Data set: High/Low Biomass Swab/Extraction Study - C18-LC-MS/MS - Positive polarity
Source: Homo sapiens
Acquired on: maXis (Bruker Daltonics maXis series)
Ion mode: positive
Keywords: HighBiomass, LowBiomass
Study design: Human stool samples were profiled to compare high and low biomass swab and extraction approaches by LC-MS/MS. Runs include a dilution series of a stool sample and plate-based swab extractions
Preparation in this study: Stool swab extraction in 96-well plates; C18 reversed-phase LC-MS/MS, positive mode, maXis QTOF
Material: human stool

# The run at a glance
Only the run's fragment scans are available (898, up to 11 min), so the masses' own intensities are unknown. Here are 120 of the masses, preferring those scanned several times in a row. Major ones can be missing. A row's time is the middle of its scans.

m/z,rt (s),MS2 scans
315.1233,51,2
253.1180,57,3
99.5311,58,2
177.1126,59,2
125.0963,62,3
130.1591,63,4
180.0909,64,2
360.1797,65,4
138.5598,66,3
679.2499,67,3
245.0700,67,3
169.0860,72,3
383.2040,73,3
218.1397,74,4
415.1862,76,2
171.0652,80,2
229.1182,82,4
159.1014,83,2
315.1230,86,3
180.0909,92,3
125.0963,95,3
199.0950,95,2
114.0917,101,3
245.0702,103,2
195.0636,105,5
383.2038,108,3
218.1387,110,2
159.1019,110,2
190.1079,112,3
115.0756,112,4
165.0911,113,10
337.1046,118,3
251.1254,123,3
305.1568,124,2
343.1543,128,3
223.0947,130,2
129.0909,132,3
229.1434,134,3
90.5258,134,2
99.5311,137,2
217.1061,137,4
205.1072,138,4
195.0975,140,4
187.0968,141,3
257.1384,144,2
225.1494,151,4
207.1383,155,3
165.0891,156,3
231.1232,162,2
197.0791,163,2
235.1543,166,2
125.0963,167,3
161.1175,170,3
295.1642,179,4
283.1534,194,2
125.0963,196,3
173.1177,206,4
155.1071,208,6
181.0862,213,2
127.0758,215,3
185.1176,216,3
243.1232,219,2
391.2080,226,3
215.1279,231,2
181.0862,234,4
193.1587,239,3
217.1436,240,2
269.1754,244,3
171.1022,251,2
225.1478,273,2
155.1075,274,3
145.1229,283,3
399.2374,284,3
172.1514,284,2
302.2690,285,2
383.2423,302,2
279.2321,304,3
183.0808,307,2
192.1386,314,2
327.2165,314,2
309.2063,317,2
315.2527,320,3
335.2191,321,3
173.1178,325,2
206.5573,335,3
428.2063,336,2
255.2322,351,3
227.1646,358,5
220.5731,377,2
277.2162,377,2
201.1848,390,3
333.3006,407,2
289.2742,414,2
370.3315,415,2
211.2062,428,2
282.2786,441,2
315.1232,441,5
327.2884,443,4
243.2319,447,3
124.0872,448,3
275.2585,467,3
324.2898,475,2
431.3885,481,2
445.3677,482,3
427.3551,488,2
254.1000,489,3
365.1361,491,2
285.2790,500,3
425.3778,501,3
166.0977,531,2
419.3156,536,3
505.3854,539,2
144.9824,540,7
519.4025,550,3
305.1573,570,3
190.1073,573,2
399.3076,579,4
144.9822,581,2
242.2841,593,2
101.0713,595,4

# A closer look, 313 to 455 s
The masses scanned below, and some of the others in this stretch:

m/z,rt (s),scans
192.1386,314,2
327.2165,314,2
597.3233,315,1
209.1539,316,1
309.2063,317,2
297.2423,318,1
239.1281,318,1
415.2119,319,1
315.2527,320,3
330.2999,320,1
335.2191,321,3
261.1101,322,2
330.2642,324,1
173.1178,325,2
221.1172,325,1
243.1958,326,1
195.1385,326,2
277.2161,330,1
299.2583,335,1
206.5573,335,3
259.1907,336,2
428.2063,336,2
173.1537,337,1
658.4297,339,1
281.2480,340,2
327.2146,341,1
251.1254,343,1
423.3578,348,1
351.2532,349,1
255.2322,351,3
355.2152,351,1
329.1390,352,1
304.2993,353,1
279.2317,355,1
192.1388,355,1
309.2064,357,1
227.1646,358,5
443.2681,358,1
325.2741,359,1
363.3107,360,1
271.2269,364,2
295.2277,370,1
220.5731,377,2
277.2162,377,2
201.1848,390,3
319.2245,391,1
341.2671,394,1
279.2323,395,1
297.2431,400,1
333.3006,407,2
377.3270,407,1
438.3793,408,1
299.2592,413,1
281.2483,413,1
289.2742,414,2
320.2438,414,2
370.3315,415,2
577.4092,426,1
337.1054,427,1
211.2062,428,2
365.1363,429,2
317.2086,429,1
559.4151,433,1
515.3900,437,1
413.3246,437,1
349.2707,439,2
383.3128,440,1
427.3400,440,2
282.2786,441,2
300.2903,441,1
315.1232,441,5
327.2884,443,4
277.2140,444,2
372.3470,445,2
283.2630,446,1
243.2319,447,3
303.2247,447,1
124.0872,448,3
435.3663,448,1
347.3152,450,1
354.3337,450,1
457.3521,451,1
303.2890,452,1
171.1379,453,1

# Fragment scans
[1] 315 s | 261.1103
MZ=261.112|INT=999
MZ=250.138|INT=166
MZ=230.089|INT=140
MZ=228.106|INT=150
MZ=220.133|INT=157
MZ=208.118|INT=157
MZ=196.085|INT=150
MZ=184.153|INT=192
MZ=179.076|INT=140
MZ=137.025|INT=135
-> Ion formula probably C13H18NaO4+. This ion alone may not settle the call.

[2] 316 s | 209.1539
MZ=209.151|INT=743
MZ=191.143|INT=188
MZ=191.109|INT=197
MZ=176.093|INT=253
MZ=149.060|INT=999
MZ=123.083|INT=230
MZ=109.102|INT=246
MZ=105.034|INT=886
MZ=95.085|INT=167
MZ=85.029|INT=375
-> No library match. Formula: undetermined. Losses from the precursor: H2O to 191.143. By mass alone: 109.102 C8H13+, 85.029 C4H5O2+.

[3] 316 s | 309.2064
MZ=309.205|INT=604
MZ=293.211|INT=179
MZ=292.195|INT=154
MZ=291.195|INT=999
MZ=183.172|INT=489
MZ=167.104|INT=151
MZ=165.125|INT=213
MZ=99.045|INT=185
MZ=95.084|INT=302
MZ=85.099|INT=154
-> Ion formula probably C18H29O4+.

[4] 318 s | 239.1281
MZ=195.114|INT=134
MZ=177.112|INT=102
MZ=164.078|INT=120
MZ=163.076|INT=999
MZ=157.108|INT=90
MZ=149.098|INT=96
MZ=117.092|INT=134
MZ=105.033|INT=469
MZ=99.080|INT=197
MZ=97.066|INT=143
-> Fragments: 163.076 C10H11O2+, 105.033 C7H5O+. Ion C13H19O4+, likely [M+H]+ of C13H18O4; structure open. (p = 0.77).
Chance of each structure for C13H18O4 [M+H]+:
1-(2-hydroxypropoxy)propan-2-yl benzoate, CC(O)COCC(C)OC(=O)c1ccccc1 0.38
1-(1-hydroxypropan-2-yloxy)propan-2-yl benzoate, CC(CO)OCC(C)OC(=O)c1ccccc1 0.10
[(4S,5S)-4,5-dihydroxyhexan-2-yl] benzoate, CC(CC(O)C(C)O)OC(=O)c1ccccc1 0.04
something else 0.48

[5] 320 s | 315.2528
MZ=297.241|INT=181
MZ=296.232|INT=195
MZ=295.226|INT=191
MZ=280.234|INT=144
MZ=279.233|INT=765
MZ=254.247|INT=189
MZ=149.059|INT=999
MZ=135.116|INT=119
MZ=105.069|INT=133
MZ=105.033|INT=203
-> Peaks explained: 297.241 C18H33O3+, 279.233 C18H31O2+, 105.069 C8H9+, 105.033 C7H5O+. Ion C18H35O4+, likely [M+H]+ of C18H34O4; structure open.

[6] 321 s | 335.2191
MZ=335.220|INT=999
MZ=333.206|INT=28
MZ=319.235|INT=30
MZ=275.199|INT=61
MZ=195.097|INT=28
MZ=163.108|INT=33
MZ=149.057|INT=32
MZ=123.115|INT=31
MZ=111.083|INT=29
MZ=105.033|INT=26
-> Ion formula probably C18H32NaO4+.

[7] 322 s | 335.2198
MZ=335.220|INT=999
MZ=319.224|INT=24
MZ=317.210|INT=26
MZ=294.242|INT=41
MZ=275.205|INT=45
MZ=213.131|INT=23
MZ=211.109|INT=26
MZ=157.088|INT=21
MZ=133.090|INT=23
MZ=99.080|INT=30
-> The ion is C18H32NaO4+. This ion alone may not settle the call.

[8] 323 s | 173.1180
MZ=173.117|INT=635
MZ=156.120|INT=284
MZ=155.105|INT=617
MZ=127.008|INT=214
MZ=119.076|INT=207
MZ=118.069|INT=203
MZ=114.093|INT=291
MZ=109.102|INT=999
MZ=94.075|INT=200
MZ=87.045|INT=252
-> Ion C9H17O3+, likely [M+H]+ of C9H16O3; structure open.

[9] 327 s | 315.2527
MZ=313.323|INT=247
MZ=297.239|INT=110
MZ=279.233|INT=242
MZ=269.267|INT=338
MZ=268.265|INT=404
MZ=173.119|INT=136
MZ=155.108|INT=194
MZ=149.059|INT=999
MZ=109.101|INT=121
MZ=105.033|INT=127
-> Ion formula probably C18H35O4+.

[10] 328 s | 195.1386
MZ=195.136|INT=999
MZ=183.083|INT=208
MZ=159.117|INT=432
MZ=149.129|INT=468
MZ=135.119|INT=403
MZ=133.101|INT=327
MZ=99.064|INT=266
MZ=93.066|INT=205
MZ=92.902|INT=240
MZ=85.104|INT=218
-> The ion is C12H19O2+. Much of the strong signal is not assigned to this ion.

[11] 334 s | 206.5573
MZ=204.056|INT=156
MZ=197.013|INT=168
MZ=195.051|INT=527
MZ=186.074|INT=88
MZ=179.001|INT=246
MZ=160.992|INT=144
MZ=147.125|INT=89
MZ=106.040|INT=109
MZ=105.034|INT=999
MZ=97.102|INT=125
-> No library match. Formula: undetermined.

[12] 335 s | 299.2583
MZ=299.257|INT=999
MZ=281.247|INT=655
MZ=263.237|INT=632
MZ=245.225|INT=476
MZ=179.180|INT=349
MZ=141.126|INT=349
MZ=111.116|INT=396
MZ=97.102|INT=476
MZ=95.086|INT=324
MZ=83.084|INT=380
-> Assigned product ions: 281.247 C18H33O2+, 263.237 C18H31O+, 245.225 C18H29+, 97.102 C7H13+. The ion is C18H35O3+. (p = 1.00)

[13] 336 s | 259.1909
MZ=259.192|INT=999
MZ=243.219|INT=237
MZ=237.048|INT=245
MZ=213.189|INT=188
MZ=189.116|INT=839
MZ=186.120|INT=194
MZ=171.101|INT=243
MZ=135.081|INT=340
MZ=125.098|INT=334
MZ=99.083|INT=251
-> Peaks explained: 171.101 C9H15O3+, 135.081 C9H11O+, 125.098 C8H13O+. Ion formula probably C14H27O4+.

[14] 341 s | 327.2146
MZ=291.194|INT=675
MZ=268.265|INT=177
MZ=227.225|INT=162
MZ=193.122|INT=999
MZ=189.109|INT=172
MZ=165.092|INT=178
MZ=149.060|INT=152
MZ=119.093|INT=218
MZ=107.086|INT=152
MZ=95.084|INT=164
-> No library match. Ranked ion formulas (unconfirmed): C18H31O5+, score 0.09. Losses from the precursor: 2 H2O to 291.194. By mass alone: 107.086 C8H11+.

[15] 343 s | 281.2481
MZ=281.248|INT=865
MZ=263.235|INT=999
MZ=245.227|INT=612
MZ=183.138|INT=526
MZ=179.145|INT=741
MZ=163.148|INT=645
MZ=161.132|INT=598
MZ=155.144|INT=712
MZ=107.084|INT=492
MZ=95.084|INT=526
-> The ion is C18H33O2+.

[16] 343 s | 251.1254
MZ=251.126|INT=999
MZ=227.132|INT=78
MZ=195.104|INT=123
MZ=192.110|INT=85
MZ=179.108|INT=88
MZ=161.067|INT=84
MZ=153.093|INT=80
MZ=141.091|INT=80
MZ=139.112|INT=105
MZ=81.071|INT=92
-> Ion formula probably C12H20NaO4+. This spectrum alone may not be enough to confirm it.

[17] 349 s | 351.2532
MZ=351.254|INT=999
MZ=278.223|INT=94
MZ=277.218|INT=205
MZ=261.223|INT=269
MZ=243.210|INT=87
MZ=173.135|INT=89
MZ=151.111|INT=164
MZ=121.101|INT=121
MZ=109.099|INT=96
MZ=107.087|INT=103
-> Assigned product ions: 277.218 C18H29O2+, 261.223 C18H29O+, 243.210 C18H27+, 151.111 C10H15O+, 121.101 C9H13+, 107.087 C8H11+. The ion is C21H35O4+. (p = 0.94)

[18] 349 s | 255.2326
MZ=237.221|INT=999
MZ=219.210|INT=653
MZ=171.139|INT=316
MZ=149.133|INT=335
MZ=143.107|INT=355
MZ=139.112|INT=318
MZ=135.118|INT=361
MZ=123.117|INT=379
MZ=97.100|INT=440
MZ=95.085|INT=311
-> Peaks explained: 237.221 C16H29O+, 219.210 C16H27+, 143.107 C8H15O2+, 135.118 C10H15+, 123.117 C9H15+, 97.100 C7H13+. Probably FA 16:1, C16H30O2, as [M+H]+. (p = 0.86)

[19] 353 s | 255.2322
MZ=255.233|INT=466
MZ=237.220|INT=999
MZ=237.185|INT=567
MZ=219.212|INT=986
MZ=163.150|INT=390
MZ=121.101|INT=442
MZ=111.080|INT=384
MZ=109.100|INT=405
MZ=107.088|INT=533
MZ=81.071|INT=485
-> The ion is C16H31O2+. (p = 0.99)

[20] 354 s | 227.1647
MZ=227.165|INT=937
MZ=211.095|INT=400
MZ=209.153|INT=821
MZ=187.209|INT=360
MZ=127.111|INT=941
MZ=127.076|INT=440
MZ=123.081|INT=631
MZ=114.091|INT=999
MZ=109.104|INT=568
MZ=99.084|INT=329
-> Assigned ions: 209.153 C13H21O2+, 127.111 C8H15O+, 123.081 C8H11O+. Ion formula probably C13H23O3+. Much of the strong signal is not assigned to this ion.

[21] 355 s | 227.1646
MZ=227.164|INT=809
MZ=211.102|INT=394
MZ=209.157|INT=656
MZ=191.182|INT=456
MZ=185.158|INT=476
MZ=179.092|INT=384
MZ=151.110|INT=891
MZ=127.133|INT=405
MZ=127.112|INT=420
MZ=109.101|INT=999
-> Assigned product ions: 151.110 C10H15O+, 127.112 C8H15O+, 109.101 C8H13+. The ion is C13H23O3+. Much of the strong signal is not assigned to this ion.

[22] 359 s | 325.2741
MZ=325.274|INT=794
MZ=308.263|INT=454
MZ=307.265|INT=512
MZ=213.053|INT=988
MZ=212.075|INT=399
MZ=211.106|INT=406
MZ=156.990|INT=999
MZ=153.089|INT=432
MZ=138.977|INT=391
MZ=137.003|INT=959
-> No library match. Formula: undetermined. Losses from the precursor: H2O to 307.265.

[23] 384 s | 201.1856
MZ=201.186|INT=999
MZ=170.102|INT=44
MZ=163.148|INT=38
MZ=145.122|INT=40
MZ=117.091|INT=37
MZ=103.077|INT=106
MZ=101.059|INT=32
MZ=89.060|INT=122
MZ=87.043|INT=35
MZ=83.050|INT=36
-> The ion is C12H25O2+. (p = 0.93)

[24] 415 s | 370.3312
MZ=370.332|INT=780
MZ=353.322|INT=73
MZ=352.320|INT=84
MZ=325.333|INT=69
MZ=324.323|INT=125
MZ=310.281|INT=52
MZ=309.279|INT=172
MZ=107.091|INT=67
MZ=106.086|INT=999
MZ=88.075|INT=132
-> Assigned ions: 324.323 C21H42NO+, 309.279 C20H37O2+, 106.086 C4H12NO2+, 88.075 C4H10NO+. A weak lead: FA 18:1 amide of diethanolamine, C22H43NO3, [M+H]+. (p = 0.62)

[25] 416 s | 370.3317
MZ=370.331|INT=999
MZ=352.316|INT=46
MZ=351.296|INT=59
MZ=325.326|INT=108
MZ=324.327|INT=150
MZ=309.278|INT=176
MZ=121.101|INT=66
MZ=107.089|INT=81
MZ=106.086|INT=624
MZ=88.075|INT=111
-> The ion is C22H44NO3+. (p = 0.99)

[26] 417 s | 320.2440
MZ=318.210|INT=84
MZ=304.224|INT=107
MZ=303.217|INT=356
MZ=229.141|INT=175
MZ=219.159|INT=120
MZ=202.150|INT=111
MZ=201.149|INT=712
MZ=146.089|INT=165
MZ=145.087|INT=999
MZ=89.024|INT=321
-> Fragments: 303.217 C16H31O5+, 201.149 C11H21O3+, 145.087 C7H13O3+, 89.024 C3H5O3+. Ion C16H34NO5+, likely [M+NH4]+ of C16H30O5; structure open. (p = 0.94)

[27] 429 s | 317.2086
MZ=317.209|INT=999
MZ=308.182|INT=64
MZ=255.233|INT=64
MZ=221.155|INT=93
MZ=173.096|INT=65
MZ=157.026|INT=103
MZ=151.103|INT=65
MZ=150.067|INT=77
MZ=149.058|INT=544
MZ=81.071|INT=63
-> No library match. Formula: undetermined. By mass alone: 81.071 C6H9+.

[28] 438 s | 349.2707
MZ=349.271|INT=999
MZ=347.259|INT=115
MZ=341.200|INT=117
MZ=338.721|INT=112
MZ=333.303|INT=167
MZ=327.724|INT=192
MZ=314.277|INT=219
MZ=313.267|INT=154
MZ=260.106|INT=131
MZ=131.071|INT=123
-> Ion formula probably C20H38NaO3+. This ion alone may not settle the call.

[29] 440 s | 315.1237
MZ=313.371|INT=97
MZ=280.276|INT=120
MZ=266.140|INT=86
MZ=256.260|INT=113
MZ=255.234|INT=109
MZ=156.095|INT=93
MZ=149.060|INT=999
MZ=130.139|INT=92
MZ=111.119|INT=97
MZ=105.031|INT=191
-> Tentatively Diethylene glycol dibenzoate, O=C(OCCOCCOC(=O)c1ccccc1)c1ccccc1 or a related isomer (C18H18O5, [M+H]+). (p = 0.57).
Chance of each structure for C18H18O5 [M+H]+:
Diethylene glycol dibenzoate, O=C(OCCOCCOC(=O)c1ccccc1)c1ccccc1 0.43
something else 0.57

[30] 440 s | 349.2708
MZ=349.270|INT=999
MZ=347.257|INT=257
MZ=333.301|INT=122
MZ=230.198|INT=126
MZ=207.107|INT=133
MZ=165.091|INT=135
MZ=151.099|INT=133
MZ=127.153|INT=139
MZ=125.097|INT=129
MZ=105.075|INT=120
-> Ion formula probably C20H38NaO3+. This ion alone may not settle the call.

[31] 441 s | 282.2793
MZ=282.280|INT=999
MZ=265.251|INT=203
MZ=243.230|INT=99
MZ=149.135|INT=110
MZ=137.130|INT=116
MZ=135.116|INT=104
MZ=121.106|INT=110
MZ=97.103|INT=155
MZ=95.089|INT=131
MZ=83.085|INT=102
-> A weak lead: FA 18:1 amide, C18H35NO, [M+H]+.

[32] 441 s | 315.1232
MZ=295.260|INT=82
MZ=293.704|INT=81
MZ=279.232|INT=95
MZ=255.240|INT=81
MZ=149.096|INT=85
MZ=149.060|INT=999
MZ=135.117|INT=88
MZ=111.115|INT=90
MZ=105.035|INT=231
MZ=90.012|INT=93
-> [M+H]+ of C18H18O5; best candidate, uncertain: Diethylene glycol dibenzoate, O=C(OCCOCCOC(=O)c1ccccc1)c1ccccc1. (p = 0.63).
Chance of each structure for C18H18O5 [M+H]+:
Diethylene glycol dibenzoate, O=C(OCCOCCOC(=O)c1ccccc1)c1ccccc1 0.63
something else 0.37

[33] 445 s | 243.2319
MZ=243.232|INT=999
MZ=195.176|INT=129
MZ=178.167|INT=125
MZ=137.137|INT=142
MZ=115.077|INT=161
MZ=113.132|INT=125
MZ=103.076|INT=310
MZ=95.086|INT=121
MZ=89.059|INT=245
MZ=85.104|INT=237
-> Ion formula probably C15H31O2+.

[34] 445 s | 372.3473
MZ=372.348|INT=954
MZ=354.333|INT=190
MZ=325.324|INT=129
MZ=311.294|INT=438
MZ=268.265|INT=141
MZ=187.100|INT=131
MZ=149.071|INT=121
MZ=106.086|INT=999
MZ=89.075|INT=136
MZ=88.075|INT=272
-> Fragments: 311.294 C20H39O2+, 106.086 C4H12NO2+, 88.075 C4H10NO+. Tentatively N,N-bis(2-hydroxyethyl)octadecanamide, CCCCCCCCCCCCCCCCCC(=O)N(CCO)CCO or a related isomer (C22H45NO3, [M+H]+). (p = 0.51)

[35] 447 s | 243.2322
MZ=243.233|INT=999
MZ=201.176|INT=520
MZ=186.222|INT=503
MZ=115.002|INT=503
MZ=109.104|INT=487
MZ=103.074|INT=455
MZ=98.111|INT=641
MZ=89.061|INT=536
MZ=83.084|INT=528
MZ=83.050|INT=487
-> Fragments: 103.074 C5H11O2+, 83.084 C6H11+, 83.050 C5H7O+. Ion formula probably C15H31O2+. Much of the strong signal is not assigned to this ion.

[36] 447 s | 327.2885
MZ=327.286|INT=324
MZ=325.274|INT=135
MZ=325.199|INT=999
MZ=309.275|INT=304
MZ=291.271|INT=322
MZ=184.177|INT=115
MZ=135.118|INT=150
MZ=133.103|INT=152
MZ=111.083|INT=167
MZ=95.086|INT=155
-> Ion formula probably C20H39O3+. This scan alone may not settle the call.

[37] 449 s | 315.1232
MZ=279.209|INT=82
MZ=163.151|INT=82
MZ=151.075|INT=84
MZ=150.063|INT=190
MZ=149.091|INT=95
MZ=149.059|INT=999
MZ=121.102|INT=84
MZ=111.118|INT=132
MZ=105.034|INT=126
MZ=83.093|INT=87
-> Fragments: 151.075 C9H11O2+, 149.059 C9H9O2+, 121.102 C9H13+, 105.034 C7H5O+. Tentatively Diethylene glycol dibenzoate, O=C(OCCOCCOC(=O)c1ccccc1)c1ccccc1 or a related isomer (C18H18O5, [M+H]+). (p = 0.57).
Chance of each structure for C18H18O5 [M+H]+:
Diethylene glycol dibenzoate, O=C(OCCOCCOC(=O)c1ccccc1)c1ccccc1 0.43
something else 0.57

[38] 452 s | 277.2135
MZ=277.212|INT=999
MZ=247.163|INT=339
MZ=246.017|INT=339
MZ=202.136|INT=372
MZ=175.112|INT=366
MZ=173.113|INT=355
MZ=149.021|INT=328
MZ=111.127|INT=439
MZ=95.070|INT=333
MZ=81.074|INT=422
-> Ion formula probably C16H30NaO2+. This ion alone may not settle the call. Much of the strong signal is not assigned to this ion.

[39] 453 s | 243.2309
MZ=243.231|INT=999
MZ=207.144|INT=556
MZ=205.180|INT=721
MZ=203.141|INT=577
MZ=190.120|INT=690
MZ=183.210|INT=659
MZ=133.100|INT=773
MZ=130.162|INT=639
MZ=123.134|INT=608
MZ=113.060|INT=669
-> Ion formula probably C15H31O2+. This scan alone may not settle the call. Much of the strong signal is not assigned to this ion.

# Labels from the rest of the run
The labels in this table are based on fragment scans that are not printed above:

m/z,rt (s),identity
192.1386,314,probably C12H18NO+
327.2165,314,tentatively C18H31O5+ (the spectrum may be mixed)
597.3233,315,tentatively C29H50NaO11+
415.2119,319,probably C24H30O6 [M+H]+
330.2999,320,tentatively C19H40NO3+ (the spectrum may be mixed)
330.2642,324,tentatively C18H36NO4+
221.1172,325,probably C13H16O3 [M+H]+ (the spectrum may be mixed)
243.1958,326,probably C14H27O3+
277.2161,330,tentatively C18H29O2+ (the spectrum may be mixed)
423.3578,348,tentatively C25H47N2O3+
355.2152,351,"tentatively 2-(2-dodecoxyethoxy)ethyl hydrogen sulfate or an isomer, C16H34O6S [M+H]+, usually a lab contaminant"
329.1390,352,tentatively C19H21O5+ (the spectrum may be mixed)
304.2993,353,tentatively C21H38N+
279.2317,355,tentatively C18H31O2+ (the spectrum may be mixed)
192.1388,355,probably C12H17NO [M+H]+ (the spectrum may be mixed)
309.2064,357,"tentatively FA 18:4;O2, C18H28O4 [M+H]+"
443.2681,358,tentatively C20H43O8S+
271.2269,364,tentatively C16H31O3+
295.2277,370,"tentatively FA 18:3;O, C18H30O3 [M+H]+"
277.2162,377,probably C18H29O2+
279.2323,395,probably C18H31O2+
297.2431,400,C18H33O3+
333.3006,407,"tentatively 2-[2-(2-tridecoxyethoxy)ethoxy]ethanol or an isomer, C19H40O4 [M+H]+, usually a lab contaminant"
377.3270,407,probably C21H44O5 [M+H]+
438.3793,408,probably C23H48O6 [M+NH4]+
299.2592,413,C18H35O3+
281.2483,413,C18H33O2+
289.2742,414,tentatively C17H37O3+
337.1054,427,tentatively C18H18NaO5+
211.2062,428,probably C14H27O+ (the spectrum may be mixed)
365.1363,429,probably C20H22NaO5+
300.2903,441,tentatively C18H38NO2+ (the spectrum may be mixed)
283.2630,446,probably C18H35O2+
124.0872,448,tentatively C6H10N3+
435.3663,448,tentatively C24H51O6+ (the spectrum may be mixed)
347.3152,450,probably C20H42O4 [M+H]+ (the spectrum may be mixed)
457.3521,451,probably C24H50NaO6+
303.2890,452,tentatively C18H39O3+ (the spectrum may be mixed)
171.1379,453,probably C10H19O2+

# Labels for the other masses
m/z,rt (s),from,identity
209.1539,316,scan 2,unknown
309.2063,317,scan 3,tentatively C18H29O4+
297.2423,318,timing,probably [M+H-H2O]+ of the molecule that gives 315.2527 (C18H34O4)
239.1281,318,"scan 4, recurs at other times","probably C13H18O4 [M+H]+ (perhaps background, or a peak's tail)"
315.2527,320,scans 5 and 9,probably C18H34O4 [M+H]+
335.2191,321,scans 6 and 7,tentatively C18H32NaO4+
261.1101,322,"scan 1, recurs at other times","tentatively C13H18NaO4+ (perhaps background, or a peak's tail)"
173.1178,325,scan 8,probably C9H16O3 [M+H]+
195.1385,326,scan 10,probably C12H19O2+ (the spectrum may be mixed)
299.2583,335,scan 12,C18H35O3+
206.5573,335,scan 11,unknown
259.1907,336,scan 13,tentatively C14H27O4+
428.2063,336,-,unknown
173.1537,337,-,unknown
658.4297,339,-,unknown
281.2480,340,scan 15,probably C18H33O2+
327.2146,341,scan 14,unknown
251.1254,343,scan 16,tentatively C12H20NaO4+
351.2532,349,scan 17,C21H35O4+
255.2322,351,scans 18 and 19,"likely FA 16:1, C16H30O2 [M+H]+"
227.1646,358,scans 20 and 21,tentatively C13H23O3+ (the spectrum may be mixed)
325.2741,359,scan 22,unknown
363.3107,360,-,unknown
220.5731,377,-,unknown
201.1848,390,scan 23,C12H25O2+
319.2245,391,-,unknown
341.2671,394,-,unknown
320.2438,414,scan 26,probably C16H30O5 [M+NH4]+
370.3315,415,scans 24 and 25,"tentatively FA 18:1 amide of diethanolamine, C22H43NO3 [M+H]+, usually a lab contaminant"
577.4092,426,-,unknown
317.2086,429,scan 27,unknown
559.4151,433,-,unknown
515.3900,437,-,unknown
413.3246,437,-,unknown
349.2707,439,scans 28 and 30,tentatively C20H38NaO3+
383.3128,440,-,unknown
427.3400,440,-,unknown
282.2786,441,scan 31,"tentatively FA 18:1 amide, C18H35NO [M+H]+, usually a lab contaminant"
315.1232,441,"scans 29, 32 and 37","tentatively Diethylene glycol dibenzoate or an isomer, C18H18O5 [M+H]+, usually a lab contaminant"
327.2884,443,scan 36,tentatively C20H39O3+
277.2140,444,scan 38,tentatively C16H30NaO2+ (the spectrum may be mixed)
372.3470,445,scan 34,"tentatively N,N-bis(2-hydroxyethyl)octadecanamide or an isomer, C22H45NO3 [M+H]+, usually a lab contaminant"
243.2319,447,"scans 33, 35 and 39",tentatively C15H31O2+
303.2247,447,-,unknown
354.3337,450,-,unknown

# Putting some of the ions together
- At 320 s, 2 masses probably come from one molecule, C18H34O4: 315.2527 [M+H]+ and 297.2423 [M+H-H2O]+.